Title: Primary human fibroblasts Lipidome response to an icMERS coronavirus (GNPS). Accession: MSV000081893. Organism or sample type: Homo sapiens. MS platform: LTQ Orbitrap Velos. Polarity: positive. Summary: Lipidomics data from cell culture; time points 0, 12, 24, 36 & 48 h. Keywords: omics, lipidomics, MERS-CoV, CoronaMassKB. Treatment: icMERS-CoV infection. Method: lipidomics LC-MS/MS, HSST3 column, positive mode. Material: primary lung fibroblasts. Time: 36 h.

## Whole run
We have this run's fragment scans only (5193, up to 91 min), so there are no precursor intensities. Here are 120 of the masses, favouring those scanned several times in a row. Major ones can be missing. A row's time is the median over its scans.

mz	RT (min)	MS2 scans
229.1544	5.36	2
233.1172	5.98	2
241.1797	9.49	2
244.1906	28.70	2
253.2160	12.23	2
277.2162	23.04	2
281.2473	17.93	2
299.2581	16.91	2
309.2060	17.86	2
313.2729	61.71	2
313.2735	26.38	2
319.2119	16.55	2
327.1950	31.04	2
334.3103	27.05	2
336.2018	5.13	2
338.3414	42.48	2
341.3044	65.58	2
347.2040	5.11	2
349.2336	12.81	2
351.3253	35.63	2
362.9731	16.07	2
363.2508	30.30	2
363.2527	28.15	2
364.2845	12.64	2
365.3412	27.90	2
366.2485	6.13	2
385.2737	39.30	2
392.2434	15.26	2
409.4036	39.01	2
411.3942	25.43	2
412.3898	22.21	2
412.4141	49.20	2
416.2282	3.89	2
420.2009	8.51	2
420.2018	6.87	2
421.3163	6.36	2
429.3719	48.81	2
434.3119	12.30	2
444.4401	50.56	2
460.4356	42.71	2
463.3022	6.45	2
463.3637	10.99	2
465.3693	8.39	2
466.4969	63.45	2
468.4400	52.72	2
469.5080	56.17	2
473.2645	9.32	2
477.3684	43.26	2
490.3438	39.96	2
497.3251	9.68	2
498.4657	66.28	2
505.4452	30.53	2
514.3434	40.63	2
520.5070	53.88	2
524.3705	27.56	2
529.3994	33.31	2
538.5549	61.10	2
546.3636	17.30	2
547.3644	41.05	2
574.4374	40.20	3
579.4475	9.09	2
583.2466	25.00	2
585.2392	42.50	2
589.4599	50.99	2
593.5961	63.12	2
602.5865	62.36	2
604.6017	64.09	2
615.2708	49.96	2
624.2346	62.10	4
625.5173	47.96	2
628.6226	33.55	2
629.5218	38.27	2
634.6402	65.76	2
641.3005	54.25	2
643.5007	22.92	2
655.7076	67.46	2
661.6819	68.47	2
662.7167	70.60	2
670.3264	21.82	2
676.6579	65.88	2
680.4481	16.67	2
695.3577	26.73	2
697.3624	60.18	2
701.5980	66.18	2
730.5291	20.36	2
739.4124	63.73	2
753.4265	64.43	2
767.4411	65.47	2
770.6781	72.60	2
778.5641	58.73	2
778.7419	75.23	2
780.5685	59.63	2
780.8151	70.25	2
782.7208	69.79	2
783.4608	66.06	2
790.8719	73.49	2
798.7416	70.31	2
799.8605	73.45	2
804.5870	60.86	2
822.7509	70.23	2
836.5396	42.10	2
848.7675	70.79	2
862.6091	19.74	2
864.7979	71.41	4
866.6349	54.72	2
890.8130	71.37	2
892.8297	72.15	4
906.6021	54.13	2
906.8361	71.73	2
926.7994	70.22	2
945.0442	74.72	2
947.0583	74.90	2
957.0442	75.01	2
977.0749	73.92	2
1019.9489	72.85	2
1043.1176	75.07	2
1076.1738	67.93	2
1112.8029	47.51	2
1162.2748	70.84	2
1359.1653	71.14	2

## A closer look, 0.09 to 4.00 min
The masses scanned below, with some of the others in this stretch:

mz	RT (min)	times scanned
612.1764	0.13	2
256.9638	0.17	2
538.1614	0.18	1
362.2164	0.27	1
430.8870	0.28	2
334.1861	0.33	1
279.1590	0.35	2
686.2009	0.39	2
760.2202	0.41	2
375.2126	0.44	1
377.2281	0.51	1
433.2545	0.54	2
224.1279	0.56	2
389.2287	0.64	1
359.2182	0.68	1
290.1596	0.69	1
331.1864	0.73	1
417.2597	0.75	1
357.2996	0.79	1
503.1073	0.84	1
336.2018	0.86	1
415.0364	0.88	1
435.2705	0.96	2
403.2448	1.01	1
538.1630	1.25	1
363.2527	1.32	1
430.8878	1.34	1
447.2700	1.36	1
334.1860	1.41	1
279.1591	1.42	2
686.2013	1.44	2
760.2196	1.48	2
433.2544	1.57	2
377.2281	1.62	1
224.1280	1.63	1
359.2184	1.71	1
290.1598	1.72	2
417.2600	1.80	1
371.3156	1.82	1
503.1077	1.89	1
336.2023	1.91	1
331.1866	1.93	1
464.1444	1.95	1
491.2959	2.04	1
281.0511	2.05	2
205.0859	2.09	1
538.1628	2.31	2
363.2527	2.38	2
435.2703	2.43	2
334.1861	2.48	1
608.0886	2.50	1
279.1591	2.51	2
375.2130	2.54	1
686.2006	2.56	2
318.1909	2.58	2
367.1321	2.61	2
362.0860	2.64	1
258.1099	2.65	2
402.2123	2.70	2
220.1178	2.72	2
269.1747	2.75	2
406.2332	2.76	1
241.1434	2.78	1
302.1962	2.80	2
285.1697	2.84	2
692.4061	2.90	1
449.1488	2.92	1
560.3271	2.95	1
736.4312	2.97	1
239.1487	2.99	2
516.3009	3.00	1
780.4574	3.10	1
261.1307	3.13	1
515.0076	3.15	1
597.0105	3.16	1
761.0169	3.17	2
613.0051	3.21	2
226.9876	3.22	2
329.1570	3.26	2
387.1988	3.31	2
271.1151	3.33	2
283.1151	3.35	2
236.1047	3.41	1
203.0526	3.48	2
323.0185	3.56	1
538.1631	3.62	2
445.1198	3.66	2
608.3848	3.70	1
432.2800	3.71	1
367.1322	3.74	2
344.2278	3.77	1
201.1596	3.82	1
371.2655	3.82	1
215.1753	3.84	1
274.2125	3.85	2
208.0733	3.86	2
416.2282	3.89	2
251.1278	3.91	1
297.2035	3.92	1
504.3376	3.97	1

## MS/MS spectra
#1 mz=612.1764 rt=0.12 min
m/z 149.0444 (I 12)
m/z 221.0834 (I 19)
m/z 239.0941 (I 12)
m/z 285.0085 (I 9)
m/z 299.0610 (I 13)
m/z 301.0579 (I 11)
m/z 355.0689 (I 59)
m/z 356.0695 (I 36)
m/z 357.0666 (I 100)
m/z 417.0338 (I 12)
Likely siloxane background ion. This scan alone may not settle the call. (p = 0.77)

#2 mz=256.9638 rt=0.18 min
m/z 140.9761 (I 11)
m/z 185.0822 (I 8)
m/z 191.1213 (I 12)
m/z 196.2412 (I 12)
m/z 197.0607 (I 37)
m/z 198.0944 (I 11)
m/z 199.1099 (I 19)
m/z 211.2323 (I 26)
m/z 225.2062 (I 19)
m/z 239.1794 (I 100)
Likely inorganic or metal-containing ion. This scan alone may not settle the call. (p = 0.78)

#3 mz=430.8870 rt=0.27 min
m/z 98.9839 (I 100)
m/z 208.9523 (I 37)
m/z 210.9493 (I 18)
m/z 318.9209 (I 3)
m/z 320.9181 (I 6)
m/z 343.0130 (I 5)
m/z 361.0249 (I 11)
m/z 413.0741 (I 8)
Likely inorganic or metal-containing ion. (p = 0.80)

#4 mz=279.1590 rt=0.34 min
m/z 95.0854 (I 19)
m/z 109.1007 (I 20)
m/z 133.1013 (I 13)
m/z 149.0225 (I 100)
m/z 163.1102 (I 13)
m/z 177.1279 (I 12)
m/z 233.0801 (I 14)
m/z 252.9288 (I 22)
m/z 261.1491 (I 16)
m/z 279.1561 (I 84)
C16H23O4+; most likely C16H22O4 as [M+H]+. No structure assigned. (p = 0.88). Class: Benzene and substituted derivatives.
Assigned peaks: 279.1561: precursor; 261.1491: C16H21O3+ loss of H2O; 177.1279: C12H17O+; 163.1102: C11H15O+; 149.0225: C8H5O3+; 133.1013: C10H13+; 109.1007: C8H13+; 95.0854: C7H11+

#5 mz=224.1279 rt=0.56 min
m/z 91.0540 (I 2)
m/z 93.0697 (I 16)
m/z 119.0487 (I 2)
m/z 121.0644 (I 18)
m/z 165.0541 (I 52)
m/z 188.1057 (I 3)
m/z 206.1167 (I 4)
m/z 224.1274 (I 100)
Composition C12H18NO3+; not identified further. (p = 1.00).
Assigned peaks: 224.1274: precursor; 206.1167: C12H16NO2+ loss of H2O; 188.1057: C12H14NO+ loss of 2 H2O; 165.0541: C9H9O3+ loss of C3H9N; 121.0644: C8H9O+; 93.0697: C7H9+

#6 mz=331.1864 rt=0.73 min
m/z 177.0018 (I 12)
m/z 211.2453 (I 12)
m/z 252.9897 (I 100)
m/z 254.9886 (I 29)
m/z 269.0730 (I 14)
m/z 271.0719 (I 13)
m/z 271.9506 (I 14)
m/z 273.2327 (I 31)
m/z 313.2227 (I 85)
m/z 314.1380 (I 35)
Ion formula probably C15H27N2O6+. Another ion of the same compound would help confirm this. Much of the strong signal is not assigned to this ion.

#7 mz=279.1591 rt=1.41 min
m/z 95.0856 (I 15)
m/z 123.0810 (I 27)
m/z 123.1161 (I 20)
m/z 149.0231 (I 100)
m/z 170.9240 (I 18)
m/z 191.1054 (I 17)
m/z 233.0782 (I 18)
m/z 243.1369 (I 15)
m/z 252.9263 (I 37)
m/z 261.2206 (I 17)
C16H23O4+; most likely C16H22O4 as [M+H]+. No structure assigned. (p = 0.86).
Assigned peaks: 243.1369: C16H19O2+ loss of 2 H2O; 191.1054: C12H15O2+ loss of C4H8O2; 149.0231: C8H5O3+; 123.1161: C9H15+; 123.0810: C8H11O+; 95.0856: C7H11+

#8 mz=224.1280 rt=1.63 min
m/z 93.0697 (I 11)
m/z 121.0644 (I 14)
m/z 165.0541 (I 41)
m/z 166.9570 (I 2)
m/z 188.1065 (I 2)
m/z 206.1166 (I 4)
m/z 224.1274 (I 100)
Composition C12H18NO3+; not identified further. (p = 1.00).
Assigned peaks: 224.1274: precursor; 206.1166: C12H16NO2+ loss of H2O; 188.1065: C12H14NO+ loss of 2 H2O; 165.0541: C9H9O3+ loss of C3H9N; 121.0644: C8H9O+; 93.0697: C7H9+

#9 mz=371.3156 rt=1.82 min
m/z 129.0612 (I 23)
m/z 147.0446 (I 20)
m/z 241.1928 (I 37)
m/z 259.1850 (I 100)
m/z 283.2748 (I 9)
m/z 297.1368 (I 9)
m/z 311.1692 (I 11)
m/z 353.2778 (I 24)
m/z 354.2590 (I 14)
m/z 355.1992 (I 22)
Ion formula probably C22H43O4+. Much of the strong signal is not assigned to this ion.

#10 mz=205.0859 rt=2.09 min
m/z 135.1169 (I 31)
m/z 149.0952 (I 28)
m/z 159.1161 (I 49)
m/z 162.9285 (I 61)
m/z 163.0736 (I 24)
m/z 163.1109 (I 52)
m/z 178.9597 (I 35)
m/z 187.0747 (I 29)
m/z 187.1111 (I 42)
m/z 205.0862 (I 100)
Ion formula probably C12H13O3+.

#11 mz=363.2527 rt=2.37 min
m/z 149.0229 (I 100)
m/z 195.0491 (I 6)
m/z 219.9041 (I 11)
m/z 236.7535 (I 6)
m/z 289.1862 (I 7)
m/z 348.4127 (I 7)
Tentatively Diheptyl phthalate, CCCCCCCOC(=O)c1ccccc1C(=O)OCCCCCCC or a related isomer (C22H34O4, [M+H]+). (p = 0.69).
Possible structures for C22H34O4 [M+H]+ (probability): Diheptyl phthalate, CCCCCCCOC(=O)c1ccccc1C(=O)OCCCCCCC: 0.35; Diisoheptyl phthalate, CC(C)CCCCOC(=O)c1ccccc1C(=O)OCCCCC(C)C: 0.05; none of these: 0.60
Assigned peaks: 149.0229: C8H5O3+

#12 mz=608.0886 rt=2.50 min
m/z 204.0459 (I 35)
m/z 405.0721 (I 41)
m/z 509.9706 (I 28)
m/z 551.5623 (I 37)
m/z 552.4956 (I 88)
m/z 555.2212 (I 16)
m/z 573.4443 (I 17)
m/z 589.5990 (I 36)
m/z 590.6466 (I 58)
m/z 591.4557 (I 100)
Ion formula probably C17H28N3O17P2+. Much of the strong signal is not assigned to this ion.

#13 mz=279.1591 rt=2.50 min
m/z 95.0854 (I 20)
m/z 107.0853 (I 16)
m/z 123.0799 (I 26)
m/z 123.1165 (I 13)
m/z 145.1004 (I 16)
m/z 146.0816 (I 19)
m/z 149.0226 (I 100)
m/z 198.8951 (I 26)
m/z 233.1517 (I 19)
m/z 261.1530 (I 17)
C16H23O4+; most likely C16H22O4 as [M+H]+. No structure assigned. (p = 0.86).
Assigned peaks: 233.1517: C15H21O2+ loss of CH2O2; 149.0226: C8H5O3+; 145.1004: C11H13+; 123.1165: C9H15+; 123.0799: C8H11O+; 107.0853: C8H11+; 95.0854: C7H11+

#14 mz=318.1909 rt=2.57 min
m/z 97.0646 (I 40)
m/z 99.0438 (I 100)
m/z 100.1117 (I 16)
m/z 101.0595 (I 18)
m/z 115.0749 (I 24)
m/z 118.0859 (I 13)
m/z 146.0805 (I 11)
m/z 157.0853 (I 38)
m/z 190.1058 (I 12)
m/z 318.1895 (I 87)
C15H28NO6+; most likely C15H24O6 as [M+NH4]+. No structure assigned. (p = 0.87).
Assigned peaks: 318.1895: precursor; 190.1058: C8H16NO4+; 157.0853: C8H13O3+; 115.0749: C6H11O2+; 101.0595: C5H9O2+; 99.0438: C5H7O2+; 97.0646: C6H9O+

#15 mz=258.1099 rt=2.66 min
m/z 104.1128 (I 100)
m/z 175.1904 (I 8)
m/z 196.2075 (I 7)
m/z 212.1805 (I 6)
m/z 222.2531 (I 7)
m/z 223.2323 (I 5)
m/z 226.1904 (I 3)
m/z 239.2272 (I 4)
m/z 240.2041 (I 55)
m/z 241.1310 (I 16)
Ion formula probably C8H21NO6P+. This scan alone may not settle the call. Much of the strong signal is not assigned to this ion.

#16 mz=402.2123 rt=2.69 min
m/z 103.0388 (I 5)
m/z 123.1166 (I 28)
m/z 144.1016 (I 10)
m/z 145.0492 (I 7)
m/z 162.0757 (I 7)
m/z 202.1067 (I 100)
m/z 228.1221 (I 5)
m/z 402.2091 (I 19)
C19H32NO8+; most likely C19H31NO8 as [M+H]+. No structure assigned. (p = 0.96).
Possible structures for C19H31NO8 [M+H]+ (probability): CC1(C)CC(OC(=O)CCC(=O)O)CC(C)(C)N1CCOC(=O)CCC(=O)O (in silico): 0.22; none of these: 0.78
Assigned peaks: 402.2091: precursor; 228.1221: C11H18NO4+; 202.1067: C9H16NO4+; 162.0757: C6H12NO4+; 145.0492: C6H9O4+; 144.1016: C7H14NO2+; 123.1166: C9H15+; 103.0388: C4H7O3+

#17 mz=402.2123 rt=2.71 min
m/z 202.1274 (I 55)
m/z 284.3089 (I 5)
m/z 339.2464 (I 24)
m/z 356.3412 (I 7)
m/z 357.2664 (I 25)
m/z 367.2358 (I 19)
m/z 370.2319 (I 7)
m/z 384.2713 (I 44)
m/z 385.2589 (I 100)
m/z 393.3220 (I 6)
Composition C19H32NO8+; not identified further. This scan alone may not settle the call. Much of the strong signal is not assigned to this ion.

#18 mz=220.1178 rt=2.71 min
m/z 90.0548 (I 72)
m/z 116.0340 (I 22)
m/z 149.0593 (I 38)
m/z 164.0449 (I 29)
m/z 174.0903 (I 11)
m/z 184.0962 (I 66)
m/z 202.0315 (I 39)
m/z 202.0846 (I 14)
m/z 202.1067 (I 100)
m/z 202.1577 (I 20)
C9H18NO5+; most likely C9H17NO5 as [M+H]+. No structure assigned. (p = 0.94).
Possible structures for C9H17NO5 [M+H]+ (probability): pantothenic acid, CC(C)(CO)C(O)C(=O)NCCC(=O)O: 0.49; none of these: 0.51
Assigned peaks: 202.1067: C9H16NO4+ loss of H2O; 184.0962: C9H14NO3+ loss of 2 H2O; 149.0593: C9H9O2+; 116.0340: C4H6NO3+; 90.0548: C3H8NO2+

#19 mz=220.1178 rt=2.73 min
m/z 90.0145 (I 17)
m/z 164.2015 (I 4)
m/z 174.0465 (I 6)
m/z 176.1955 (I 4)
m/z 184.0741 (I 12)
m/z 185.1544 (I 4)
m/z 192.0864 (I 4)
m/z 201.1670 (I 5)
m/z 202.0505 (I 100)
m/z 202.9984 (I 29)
Composition C9H18NO5+; not identified further. This scan alone may not settle the call. Much of the strong signal is not assigned to this ion.

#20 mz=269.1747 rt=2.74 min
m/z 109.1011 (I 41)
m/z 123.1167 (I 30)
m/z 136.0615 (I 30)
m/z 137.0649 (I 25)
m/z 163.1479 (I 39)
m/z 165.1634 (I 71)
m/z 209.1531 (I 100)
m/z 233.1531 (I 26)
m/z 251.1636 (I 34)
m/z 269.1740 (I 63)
Composition C15H25O4+; not identified further. (p = 0.99).
Assigned peaks: 269.1740: precursor; 251.1636: C15H23O3+ loss of H2O; 233.1531: C15H21O2+ loss of 2 H2O; 209.1531: C13H21O2+ loss of C2H4O2; 165.1634: C12H21+; 163.1479: C12H19+; 123.1167: C9H15+; 109.1011: C8H13+

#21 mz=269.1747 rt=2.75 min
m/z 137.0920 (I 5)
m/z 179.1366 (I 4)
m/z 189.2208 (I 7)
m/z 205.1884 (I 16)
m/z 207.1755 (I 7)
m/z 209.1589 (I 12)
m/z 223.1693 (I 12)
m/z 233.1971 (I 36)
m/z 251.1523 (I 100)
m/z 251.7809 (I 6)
Composition C15H25O4+; not identified further. This scan alone may not settle the call. Much of the strong signal is not assigned to this ion.

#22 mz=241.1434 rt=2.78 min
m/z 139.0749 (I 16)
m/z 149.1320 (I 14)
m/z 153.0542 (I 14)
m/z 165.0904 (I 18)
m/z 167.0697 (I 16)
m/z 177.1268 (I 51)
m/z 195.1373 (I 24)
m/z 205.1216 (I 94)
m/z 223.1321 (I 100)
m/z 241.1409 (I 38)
Level 3: related to the [M+H]+ ion of Loliolide, CC1(C)CC(O)CC2(C)OC(=O)C=C12, with +C2H4O (+44.0262 Da). Ion C13H21O4+, neutral C13H20O4. The formula is firmer than the structure.
Assigned peaks: 241.1409: precursor; 223.1321: C13H19O3+ loss of H2O; 205.1216: C13H17O2+ loss of 2 H2O; 195.1373: C12H19O2+ loss of CH2O2; 177.1268: C12H17O+ loss of CH2O2 + H2O; 167.0697: C9H11O3+ loss of C4H10O; 165.0904: C10H13O2+ loss of C3H8O2; 139.0749: C8H11O2+

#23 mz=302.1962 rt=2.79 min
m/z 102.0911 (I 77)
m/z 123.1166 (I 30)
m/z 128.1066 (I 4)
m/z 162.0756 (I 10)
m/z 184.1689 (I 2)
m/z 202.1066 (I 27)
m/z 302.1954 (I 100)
Tentatively CC1(C)CC(OC(=O)CCC(=O)O)CC(C)(C)N1CCO or a related isomer (C15H27NO5, [M+H]+). (p = 0.51).
Assigned peaks: 302.1954: precursor; 202.1066: C9H16NO4+; 162.0756: C6H12NO4+; 128.1066: C7H14NO+; 123.1166: C9H15+; 102.0911: C5H12NO+

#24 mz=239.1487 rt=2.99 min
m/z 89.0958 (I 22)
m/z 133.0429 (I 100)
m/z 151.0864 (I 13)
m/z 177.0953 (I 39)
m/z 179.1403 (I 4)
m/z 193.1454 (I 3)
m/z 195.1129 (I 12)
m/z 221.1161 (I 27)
Composition C10H23O6+; not identified further. This scan alone may not settle the call. Much of the strong signal is not assigned to this ion.

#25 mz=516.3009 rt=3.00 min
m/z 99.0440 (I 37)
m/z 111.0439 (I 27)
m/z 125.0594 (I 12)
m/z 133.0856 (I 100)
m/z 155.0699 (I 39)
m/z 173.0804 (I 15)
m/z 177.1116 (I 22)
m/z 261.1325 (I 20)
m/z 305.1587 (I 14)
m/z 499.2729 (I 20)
C22H46NO12+; most likely C22H42O12 as [M+NH4]+. No structure assigned. (p = 0.81).
Possible structures for C22H42O12 [M+NH4]+ (probability): OCCOCCOCCOCCOC1COC2C(OCCOCCOCCOCCO)COC12: 0.11; O=C(CCCCC(=O)OCCOCCOCCOCCO)OCCOCCOCCOCCO: 0.05; none of these: 0.84
Assigned peaks: 499.2729: C22H43O12+ loss of NH3; 261.1325: C12H21O6+; 177.1116: C8H17O4+; 173.0804: C8H13O4+; 155.0699: C8H11O3+; 133.0856: C6H13O3+; 125.0594: C7H9O2+; 111.0439: C6H7O2+; 99.0440: C5H7O2+

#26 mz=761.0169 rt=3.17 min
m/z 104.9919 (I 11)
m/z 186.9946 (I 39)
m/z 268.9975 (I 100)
Likely salt cluster ion: C18H27O18Na10+. (p = 0.85)

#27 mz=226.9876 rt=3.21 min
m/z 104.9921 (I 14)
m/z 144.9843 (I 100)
Likely salt cluster ion: C4H7O5Na4+. This scan alone may not settle the call. (p = 0.95)

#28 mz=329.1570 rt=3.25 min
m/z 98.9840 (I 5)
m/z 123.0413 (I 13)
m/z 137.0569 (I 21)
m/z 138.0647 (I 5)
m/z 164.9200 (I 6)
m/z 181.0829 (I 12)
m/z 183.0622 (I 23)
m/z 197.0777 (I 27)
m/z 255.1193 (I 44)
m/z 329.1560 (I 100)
C14H26NaO7+; most likely C14H26O7 as [M+Na]+. No structure assigned. (p = 0.72).
Assigned peaks: 329.1560: precursor; 255.1193: C11H20NaO5+ loss of C3H6O2; 197.0777: C8H14NaO4+; 183.0622: C7H12NaO4+; 181.0829: C8H14NaO3+; 137.0569: C6H10NaO2+; 123.0413: C5H8NaO2+

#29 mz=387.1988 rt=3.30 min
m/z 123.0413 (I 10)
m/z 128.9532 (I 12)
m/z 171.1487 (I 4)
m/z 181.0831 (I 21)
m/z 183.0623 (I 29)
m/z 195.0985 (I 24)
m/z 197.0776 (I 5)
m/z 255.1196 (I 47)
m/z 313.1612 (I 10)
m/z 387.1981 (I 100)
C17H32NaO8+; most likely C17H32O8 as [M+Na]+. No structure assigned. (p = 0.84).
Assigned peaks: 387.1981: precursor; 313.1612: C14H26NaO6+ loss of C3H6O2; 255.1196: C11H20NaO5+; 197.0776: C8H14NaO4+; 195.0985: C9H16NaO3+; 183.0623: C7H12NaO4+; 181.0831: C8H14NaO3+; 123.0413: C5H8NaO2+

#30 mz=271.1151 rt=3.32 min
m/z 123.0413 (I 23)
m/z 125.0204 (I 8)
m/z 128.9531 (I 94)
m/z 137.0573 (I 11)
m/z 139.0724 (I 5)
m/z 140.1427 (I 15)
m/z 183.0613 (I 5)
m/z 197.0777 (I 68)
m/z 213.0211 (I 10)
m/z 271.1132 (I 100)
Ion formula probably C11H20NaO6+. This spectrum alone may not be enough to confirm it.

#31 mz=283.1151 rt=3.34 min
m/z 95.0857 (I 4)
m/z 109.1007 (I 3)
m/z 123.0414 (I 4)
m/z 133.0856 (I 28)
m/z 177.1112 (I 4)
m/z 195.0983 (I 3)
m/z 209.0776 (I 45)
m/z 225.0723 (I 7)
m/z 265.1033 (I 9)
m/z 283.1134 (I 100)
C12H20NaO6+; most likely C12H20O6 as [M+Na]+. No structure assigned. (p = 0.78).
Possible structures for C12H20O6 [M+Na]+ (probability): 1,2,3-tripropanoylglycerol, CCC(=O)OCC(COC(=O)CC)OC(=O)CC: 0.04; CC1(C)OCC(C2OC3OC(C)(C)OC3C2O)O1: 0.04; CC1(C)OCC(C2OC(O)C3OC(C)(C)OC32)O1: 0.03; none of these: 0.89
Assigned peaks: 283.1134: precursor; 265.1033: C12H18NaO5+ loss of H2O; 225.0723: C9H14NaO5+ loss of C3H6O; 209.0776: C9H14NaO4+ loss of C3H6O2; 195.0983: C9H16NaO3+ loss of C3H4O3; 177.1112: C8H17O4+; 133.0856: C6H13O3+; 123.0414: C5H8NaO2+; 109.1007: C8H13+; 95.0857: C7H11+

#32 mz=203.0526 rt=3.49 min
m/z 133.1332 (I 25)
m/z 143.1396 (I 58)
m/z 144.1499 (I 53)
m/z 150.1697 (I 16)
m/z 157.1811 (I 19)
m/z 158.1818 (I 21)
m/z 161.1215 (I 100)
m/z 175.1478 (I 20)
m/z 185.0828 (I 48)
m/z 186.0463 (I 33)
No annotation.

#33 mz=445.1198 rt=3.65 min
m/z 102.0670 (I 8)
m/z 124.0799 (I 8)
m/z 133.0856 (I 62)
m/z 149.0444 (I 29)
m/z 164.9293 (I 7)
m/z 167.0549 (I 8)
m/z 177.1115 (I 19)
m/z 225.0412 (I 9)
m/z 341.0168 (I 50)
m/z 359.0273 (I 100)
Likely siloxane background ion. (p = 0.95)

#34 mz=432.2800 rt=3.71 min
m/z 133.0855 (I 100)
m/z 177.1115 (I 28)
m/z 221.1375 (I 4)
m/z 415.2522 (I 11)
[M+NH4]+ of C18H38O10, probably Nonaethylene glycol, OCCOCCOCCOCCOCCOCCOCCOCCOCCO. (p = 0.77).
Possible structures for C18H38O10 [M+NH4]+ (probability): Nonaethylene glycol, OCCOCCOCCOCCOCCOCCOCCOCCOCCO: 0.77; none of these: 0.23
Assigned peaks: 415.2522: C18H39O10+ loss of NH3; 221.1375: C10H21O5+; 177.1115: C8H17O4+; 133.0855: C6H13O3+

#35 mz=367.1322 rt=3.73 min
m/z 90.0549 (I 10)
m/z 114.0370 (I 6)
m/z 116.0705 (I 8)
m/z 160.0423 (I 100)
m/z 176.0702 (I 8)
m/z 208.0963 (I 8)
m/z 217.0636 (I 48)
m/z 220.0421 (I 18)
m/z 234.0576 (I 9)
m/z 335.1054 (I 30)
Tentatively COC(=O)C(NC(=O)Cc1ccccc1)C1NC(C(=O)O)C(C)(C)S1 or a related isomer (C17H22N2O5S, [M+H]+). (p = 0.52).
Possible structures for C17H22N2O5S [M+H]+ (probability): COC(=O)C(NC(=O)Cc1ccccc1)C1NC(C(=O)O)C(C)(C)S1: 0.42; none of these: 0.58
Assigned peaks: 335.1054: C16H19N2O4S+ loss of CH4O; 234.0576: C12H12NO2S+; 220.0421: C11H10NO2S+; 208.0963: C11H14NO3+; 176.0702: C10H10NO2+; 160.0423: C6H10NO2S+; 116.0705: C5H10NO2+; 114.0370: C5H8NS+; 90.0549: C3H8NO2+

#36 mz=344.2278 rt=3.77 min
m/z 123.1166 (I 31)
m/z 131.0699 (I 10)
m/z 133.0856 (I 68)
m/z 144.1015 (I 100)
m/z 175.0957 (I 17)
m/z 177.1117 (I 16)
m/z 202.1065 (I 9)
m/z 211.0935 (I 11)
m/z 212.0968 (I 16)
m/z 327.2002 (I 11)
Composition C14H34NO8+; not identified further. This scan alone may not settle the call. (p = 0.94).
Assigned peaks: 327.2002: C14H31O8+ loss of NH3; 177.1117: C8H17O4+; 175.0957: C8H15O4+; 133.0856: C6H13O3+; 131.0699: C6H11O3+; 123.1166: C9H15+

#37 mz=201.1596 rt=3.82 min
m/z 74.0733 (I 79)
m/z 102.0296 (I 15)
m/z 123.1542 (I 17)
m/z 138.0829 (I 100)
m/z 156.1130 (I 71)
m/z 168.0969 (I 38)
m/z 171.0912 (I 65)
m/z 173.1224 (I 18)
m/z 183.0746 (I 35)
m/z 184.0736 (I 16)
Ion formula probably C10H21N2O2+. This scan alone may not settle the call. Much of the strong signal is not assigned to this ion.

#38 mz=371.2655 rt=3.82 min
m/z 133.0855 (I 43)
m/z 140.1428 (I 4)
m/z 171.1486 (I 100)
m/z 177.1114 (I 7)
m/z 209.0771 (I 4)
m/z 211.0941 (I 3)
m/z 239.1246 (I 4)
Formula candidates: C18H35N4O4+ 0.08.

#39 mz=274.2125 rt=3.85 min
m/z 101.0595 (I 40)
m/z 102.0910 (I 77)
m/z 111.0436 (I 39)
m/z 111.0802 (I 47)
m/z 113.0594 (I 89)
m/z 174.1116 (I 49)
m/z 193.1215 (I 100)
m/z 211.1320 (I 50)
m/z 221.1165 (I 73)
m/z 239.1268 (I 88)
Not annotated.

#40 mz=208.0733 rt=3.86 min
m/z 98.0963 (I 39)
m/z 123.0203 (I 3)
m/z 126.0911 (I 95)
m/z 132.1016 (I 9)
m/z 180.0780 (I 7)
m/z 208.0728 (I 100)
Low-mass fragments fit 98.0963 C6H12N+. Formula candidates: C7H15NO4P+ 0.33.

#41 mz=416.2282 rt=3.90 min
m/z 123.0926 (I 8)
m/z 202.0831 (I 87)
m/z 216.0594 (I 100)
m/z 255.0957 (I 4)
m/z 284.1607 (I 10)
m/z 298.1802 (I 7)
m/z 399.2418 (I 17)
Composition C20H34NO8+; not identified further. This scan alone may not settle the call.

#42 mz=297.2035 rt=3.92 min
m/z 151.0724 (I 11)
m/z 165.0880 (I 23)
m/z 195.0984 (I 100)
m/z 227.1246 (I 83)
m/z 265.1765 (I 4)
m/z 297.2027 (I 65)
Formula candidates: C15H30NaO4+ 0.10.

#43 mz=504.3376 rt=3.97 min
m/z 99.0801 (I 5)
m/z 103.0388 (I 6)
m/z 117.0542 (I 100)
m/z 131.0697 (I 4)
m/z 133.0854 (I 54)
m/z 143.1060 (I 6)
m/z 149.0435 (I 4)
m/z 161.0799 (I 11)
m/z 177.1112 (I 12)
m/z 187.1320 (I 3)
C22H50NO11+; most likely C22H46O11 as [M+NH4]+. No structure assigned. (p = 0.84).
Possible structures for C22H46O11 [M+NH4]+ (probability): OCCOCCOCCOCCOCCCCOCCOCCOCCOCCOCCO: 0.05; CCOCCOCCOCCOCCOCCOCCOCCOCCOCCOCCO: 0.05; CCCCOC(O)COCCOCCOCCOCCOCCOCCOCCOCCO: 0.04; none of these: 0.86
Assigned peaks: 177.1112: C8H17O4+; 161.0799: C7H13O4+; 143.1060: C8H15O2+; 133.0854: C6H13O3+; 117.0542: C5H9O3+; 103.0388: C4H7O3+; 99.0801: C6H11O+

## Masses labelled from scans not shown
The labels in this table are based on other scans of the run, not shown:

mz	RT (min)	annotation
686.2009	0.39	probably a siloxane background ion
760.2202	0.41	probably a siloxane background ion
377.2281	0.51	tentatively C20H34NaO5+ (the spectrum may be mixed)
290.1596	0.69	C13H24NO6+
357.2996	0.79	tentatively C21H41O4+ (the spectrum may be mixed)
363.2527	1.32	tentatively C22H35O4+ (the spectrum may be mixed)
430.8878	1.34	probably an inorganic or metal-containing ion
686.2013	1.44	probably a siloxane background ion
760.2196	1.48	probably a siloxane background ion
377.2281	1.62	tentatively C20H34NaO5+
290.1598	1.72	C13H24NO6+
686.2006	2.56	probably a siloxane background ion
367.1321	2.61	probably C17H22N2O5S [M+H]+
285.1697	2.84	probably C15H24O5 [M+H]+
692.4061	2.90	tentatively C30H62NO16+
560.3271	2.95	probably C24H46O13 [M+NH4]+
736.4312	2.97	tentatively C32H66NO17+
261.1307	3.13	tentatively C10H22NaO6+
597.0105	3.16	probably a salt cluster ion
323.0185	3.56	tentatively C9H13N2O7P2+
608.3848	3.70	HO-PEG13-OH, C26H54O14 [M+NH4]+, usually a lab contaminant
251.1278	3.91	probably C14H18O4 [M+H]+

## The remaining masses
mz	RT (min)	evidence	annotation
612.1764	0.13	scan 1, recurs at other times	probably a siloxane background ion (perhaps background, or a peak's tail)
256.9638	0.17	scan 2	probably an inorganic or metal-containing ion
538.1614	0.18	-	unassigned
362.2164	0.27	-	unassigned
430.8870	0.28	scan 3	probably an inorganic or metal-containing ion
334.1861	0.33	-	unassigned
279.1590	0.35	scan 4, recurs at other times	probably C16H22O4 [M+H]+ (perhaps background, or a peak's tail)
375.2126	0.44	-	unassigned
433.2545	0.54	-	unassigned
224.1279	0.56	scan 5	C12H18NO3+
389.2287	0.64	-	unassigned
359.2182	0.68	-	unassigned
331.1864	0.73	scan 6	tentatively C15H27N2O6+ (the spectrum may be mixed)
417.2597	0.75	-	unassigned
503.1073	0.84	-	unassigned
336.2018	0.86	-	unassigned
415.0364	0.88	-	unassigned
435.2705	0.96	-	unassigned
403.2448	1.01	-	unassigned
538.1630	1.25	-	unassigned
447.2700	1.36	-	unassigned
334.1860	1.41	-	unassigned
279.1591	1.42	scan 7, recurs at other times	probably C16H22O4 [M+H]+ (perhaps background, or a peak's tail)
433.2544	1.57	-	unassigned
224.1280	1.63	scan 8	C12H18NO3+
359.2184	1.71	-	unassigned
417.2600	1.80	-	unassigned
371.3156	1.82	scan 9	tentatively C22H43O4+ (the spectrum may be mixed)
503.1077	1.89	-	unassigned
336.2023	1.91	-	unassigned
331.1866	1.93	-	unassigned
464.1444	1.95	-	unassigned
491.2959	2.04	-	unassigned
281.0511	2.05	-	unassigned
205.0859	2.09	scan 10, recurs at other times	tentatively C12H13O3+ (perhaps background, or a peak's tail)
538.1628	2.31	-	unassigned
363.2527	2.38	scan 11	tentatively Diheptyl phthalate or an isomer, C22H34O4 [M+H]+, usually a lab contaminant
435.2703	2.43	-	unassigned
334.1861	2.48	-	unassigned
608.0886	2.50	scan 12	tentatively C17H28N3O17P2+ (the spectrum may be mixed)
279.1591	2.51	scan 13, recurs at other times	probably C16H22O4 [M+H]+ (perhaps background, or a peak's tail)
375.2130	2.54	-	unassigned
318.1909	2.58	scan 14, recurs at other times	probably C15H24O6 [M+NH4]+ (perhaps background, or a peak's tail)
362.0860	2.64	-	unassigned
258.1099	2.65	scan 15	tentatively C8H21NO6P+ (the spectrum may be mixed)
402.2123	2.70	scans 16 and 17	probably C19H31NO8 [M+H]+
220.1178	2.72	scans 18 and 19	probably C9H17NO5 [M+H]+
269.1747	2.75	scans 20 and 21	C15H25O4+
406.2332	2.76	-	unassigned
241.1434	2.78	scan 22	probably C13H20O4 [M+H]+
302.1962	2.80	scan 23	tentatively CC1(C)CC(OC(=O)CCC(=O)O)CC(C)(C)N1CCO or an isomer, C15H27NO5 [M+H]+, usually a lab contaminant
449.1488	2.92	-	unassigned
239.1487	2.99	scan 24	probably C10H23O6+ (the spectrum may be mixed)
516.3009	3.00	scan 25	probably C22H42O12 [M+NH4]+
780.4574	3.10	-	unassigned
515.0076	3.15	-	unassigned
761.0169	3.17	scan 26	probably a salt cluster ion
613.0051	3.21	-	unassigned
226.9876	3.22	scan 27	probably a salt cluster ion
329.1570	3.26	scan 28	probably C14H26O7 [M+Na]+
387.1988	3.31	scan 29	probably C17H32O8 [M+Na]+
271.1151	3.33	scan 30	tentatively C11H20NaO6+
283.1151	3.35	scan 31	probably C12H20O6 [M+Na]+
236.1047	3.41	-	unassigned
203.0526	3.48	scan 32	unassigned
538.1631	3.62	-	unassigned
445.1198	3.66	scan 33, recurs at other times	probably a siloxane background ion (perhaps background, or a peak's tail)
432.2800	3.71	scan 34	likely Nonaethylene glycol, C18H38O10 [M+NH4]+, usually a lab contaminant
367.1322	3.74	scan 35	tentatively COC(=O)C(NC(=O)Cc1ccccc1)C1NC(C(=O)O)C(C)(C)S1 or an isomer, C17H22N2O5S [M+H]+
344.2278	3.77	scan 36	probably C14H34NO8+
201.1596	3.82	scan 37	tentatively C10H21N2O2+ (the spectrum may be mixed)
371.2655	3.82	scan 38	unassigned
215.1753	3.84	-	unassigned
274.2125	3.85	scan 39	unassigned
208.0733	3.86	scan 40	unassigned
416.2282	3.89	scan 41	probably C20H34NO8+
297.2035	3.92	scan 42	unassigned
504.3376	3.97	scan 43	probably C22H46O11 [M+NH4]+